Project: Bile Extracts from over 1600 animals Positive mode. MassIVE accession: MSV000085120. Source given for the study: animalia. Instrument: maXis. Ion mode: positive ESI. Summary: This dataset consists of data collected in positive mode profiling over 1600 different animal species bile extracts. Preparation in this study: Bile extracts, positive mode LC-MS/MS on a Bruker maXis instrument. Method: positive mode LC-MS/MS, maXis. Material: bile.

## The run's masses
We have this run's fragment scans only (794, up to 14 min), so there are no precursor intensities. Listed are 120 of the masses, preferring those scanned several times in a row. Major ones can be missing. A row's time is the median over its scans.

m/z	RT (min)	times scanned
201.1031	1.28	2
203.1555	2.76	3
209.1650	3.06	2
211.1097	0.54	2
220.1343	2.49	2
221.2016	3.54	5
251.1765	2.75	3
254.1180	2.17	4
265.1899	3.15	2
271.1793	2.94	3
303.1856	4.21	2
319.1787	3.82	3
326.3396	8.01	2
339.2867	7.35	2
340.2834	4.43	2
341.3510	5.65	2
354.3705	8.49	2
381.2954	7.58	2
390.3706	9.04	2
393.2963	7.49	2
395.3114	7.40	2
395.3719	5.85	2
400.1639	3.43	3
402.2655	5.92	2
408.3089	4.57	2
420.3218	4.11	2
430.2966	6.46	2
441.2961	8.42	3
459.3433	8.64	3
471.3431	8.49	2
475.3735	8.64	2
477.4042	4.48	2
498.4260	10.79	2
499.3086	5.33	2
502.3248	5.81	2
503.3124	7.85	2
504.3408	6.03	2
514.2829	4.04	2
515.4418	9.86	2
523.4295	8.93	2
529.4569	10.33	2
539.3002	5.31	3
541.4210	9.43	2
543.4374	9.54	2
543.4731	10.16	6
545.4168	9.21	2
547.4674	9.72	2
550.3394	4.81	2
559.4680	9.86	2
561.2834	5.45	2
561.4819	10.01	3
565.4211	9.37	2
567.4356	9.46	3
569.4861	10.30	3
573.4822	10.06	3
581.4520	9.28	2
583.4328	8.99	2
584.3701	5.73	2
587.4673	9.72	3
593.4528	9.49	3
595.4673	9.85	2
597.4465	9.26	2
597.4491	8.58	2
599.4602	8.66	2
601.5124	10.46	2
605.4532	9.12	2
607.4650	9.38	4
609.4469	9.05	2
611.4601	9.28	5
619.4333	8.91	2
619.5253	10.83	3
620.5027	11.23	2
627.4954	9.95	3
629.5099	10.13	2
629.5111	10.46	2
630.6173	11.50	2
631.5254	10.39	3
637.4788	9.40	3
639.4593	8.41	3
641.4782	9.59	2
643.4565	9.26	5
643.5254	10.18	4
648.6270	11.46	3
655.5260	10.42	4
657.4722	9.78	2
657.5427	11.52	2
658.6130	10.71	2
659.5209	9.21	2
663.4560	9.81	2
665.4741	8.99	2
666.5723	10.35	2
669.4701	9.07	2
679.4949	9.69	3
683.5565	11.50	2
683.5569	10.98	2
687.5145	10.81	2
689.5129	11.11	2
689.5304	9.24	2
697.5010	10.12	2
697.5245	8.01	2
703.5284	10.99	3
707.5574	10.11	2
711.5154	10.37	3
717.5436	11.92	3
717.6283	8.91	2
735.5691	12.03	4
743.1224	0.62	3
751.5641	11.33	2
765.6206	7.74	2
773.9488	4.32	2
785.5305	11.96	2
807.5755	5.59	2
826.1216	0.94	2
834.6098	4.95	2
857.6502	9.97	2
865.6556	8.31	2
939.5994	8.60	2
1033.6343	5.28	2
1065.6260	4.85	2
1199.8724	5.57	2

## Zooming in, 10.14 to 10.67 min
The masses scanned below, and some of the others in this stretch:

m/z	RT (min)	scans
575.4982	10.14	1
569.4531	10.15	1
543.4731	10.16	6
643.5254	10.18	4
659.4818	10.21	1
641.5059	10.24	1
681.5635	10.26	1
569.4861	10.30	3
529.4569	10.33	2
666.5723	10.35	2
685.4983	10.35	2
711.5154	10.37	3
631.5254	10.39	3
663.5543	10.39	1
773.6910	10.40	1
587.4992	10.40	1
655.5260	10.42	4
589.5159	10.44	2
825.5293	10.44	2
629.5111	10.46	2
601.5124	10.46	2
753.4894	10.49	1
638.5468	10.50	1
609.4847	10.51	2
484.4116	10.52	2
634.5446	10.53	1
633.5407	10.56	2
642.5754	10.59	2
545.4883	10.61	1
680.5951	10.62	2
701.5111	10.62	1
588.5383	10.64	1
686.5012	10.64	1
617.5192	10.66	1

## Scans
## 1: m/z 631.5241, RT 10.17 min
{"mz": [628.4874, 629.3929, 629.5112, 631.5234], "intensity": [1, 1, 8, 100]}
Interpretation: Likely inorganic or metal-containing ion. A better scan would help confirm this.

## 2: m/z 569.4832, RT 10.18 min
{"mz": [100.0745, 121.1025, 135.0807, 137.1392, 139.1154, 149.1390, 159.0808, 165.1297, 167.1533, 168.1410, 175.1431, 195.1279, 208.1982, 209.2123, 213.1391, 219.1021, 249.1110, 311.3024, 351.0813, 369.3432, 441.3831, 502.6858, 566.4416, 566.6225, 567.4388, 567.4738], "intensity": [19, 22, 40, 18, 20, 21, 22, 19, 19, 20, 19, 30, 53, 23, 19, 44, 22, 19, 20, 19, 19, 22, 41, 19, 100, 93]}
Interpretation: By mass alone: 149.1390 C5H17N4O+, 121.1025 C9H13+.

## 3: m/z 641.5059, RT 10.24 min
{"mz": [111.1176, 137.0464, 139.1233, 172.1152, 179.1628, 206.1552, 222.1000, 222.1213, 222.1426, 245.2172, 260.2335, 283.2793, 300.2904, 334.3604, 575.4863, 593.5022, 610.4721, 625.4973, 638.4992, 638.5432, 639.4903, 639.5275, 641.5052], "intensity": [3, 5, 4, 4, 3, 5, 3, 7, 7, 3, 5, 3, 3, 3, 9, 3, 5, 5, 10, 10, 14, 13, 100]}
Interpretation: Mass differences fit CH4S to 593.5022. By mass alone: 111.1176 C8H15+.

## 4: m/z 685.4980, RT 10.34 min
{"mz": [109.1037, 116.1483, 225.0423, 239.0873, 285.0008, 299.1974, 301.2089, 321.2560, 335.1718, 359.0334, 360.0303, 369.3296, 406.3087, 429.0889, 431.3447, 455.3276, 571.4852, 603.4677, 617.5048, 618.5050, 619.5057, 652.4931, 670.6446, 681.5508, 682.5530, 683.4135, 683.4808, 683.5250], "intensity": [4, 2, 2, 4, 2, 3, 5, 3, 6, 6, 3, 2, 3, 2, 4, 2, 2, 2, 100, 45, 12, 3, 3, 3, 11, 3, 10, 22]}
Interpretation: Likely siloxane background ion. A better scan would help confirm this.

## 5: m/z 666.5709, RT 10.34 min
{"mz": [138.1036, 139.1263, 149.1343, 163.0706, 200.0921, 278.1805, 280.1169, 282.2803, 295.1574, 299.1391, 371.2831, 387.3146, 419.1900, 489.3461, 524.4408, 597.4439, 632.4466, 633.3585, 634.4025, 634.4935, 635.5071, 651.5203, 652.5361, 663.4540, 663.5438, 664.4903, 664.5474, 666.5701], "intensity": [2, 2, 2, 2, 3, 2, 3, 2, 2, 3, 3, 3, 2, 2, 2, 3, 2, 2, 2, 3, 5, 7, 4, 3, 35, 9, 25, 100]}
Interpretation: Likely inorganic or metal-containing ion. A better scan would help confirm this.

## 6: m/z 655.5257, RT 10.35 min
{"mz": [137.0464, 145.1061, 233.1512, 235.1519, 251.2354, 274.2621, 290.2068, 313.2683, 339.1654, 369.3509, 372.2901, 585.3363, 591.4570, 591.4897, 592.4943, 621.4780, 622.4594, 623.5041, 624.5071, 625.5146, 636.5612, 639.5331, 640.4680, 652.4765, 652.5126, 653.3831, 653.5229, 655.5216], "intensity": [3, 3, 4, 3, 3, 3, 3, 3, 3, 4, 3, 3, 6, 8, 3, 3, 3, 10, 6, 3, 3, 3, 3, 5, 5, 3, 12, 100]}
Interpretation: Mass differences fit CH2O to 625.5146, CH4O to 623.5041.

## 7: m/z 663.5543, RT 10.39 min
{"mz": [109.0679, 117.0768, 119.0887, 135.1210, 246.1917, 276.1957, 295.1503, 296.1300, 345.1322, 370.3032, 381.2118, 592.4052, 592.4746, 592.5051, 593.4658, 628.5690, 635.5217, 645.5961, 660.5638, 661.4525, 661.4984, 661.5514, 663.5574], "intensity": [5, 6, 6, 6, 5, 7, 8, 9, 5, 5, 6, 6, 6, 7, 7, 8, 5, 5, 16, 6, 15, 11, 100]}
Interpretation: Ion formula probably C41H75O6+. A better scan would help confirm this.

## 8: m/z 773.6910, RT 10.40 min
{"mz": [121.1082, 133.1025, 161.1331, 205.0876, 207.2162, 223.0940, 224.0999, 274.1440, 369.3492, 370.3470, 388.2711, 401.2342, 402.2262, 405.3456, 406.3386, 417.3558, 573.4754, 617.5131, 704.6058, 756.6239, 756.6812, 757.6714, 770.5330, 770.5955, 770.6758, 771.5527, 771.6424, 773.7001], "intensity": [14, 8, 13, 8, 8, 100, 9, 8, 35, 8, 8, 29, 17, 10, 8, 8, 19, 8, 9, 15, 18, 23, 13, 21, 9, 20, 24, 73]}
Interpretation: Unknown.

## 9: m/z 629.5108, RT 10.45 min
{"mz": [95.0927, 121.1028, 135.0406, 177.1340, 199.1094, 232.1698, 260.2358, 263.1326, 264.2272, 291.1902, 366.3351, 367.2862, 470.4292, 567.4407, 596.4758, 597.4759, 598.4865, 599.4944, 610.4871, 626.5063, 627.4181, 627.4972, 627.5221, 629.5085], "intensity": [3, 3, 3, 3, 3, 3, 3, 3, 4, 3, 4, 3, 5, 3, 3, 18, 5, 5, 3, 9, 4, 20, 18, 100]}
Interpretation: Ion formula probably C38H70NaO5+. A better scan would help confirm this.

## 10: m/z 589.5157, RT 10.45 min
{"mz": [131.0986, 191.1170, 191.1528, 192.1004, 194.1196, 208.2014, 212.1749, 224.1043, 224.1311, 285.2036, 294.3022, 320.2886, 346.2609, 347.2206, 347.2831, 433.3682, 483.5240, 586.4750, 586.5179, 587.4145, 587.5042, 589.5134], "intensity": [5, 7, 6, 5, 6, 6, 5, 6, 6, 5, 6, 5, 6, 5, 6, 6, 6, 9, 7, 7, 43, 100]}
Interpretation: Likely inorganic or metal-containing ion. A better scan would help confirm this.

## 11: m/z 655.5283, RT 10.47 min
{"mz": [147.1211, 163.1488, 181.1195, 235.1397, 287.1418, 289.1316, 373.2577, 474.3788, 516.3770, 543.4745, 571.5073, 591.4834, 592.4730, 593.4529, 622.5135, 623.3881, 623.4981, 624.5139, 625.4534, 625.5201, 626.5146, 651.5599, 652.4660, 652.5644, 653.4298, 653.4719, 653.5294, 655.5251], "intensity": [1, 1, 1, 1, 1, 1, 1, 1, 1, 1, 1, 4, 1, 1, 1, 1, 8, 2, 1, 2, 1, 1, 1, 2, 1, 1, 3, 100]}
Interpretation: Mass differences fit CH2O to 625.5201. By mass alone: 163.1488 C12H19+.

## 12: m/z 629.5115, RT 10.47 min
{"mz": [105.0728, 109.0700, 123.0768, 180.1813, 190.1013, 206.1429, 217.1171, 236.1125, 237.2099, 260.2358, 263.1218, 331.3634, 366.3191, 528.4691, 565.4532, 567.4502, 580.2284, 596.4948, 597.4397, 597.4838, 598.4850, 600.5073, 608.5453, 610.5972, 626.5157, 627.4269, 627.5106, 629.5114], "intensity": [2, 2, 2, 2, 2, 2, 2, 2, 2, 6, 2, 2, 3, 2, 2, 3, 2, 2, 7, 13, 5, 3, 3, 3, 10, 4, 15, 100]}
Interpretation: Ion formula probably C38H70NaO5+. A better scan would help confirm this.

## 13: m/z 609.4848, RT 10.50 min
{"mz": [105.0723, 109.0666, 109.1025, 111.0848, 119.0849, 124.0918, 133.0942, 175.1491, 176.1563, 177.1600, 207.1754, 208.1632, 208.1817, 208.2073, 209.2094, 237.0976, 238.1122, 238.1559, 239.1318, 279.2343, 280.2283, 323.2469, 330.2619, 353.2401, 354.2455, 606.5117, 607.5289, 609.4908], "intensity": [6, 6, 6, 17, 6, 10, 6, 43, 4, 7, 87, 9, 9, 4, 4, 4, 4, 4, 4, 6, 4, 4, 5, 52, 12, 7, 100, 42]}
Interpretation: By mass alone: 109.1025 C8H13+, 109.0666 C7H9O+.

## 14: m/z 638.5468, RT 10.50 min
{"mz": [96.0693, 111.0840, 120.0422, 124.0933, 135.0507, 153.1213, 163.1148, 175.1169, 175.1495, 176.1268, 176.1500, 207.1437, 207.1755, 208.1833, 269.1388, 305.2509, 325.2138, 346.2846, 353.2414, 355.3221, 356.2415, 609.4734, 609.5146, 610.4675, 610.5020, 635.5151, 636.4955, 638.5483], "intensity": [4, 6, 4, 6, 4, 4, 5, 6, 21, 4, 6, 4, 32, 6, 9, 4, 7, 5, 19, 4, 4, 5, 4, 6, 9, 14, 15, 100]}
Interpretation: Ion formula probably C40H73NNaO3+. Another ion of the same compound would help confirm this.

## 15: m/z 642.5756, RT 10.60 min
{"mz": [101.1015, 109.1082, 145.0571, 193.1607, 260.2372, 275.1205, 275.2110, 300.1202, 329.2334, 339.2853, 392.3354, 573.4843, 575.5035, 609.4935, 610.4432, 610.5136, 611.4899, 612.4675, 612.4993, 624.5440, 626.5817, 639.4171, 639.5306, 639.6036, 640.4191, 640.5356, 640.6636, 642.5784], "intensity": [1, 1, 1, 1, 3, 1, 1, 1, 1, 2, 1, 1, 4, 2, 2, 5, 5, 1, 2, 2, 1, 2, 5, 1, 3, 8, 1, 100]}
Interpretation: Ion formula probably C42H76NO3+. A better scan would help confirm this.

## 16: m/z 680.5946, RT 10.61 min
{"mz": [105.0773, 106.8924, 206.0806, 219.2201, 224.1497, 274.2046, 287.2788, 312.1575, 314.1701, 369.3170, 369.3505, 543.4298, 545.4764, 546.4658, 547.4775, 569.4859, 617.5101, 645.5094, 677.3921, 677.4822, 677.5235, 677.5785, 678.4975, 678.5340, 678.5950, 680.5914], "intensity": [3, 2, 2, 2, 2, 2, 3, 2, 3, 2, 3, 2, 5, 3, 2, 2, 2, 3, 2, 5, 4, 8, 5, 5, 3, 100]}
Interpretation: Ion formula probably C45H78NO3+. Another ion of the same compound would help confirm this.

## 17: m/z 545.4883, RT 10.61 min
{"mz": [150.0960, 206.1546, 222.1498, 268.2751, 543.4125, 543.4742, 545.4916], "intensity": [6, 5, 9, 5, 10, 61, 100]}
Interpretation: Candidate ion formulas, none certain: C31H65N2O5+, score 0.11.

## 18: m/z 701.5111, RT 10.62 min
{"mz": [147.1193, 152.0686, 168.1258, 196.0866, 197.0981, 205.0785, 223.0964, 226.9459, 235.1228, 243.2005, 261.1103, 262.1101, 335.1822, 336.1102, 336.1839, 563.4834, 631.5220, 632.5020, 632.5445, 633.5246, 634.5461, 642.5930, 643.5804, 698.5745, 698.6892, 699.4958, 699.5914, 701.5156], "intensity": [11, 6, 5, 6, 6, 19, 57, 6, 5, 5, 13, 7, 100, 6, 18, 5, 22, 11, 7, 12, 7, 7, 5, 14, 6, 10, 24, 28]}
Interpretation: Candidate ion formulas, none certain: C39H74O8P+, score 0.27.

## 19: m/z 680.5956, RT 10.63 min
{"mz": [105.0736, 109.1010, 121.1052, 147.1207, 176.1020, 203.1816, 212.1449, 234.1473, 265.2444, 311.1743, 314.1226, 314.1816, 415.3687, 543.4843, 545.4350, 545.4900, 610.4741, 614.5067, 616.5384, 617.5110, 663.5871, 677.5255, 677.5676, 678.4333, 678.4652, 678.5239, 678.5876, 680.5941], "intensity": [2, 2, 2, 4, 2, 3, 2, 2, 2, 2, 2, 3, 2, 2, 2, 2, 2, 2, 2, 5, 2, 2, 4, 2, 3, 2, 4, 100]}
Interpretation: Ion formula probably C45H78NO3+. Another ion of the same compound would help confirm this.

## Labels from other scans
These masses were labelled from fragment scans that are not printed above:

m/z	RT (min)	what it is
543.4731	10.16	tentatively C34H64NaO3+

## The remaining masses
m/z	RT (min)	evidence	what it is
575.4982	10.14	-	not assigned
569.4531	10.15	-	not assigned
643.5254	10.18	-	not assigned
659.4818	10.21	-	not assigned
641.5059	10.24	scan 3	not assigned
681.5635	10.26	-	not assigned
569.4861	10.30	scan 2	not assigned
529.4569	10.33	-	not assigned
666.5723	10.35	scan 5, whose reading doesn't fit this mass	not assigned
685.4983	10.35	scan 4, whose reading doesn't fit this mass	not assigned
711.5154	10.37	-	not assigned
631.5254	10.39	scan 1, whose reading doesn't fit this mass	not assigned
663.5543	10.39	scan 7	tentatively C41H75O6+
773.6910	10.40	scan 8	not assigned
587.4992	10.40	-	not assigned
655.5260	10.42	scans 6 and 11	not assigned
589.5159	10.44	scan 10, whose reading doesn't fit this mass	not assigned
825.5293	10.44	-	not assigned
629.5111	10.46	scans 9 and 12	tentatively C38H70NaO5+
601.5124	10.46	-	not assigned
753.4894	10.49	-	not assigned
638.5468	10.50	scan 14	tentatively C40H73NNaO3+
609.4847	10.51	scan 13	not assigned
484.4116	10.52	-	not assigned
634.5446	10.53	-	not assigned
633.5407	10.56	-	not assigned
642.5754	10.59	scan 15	tentatively C42H76NO3+
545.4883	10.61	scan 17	not assigned
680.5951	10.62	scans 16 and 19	tentatively C45H78NO3+
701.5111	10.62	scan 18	not assigned
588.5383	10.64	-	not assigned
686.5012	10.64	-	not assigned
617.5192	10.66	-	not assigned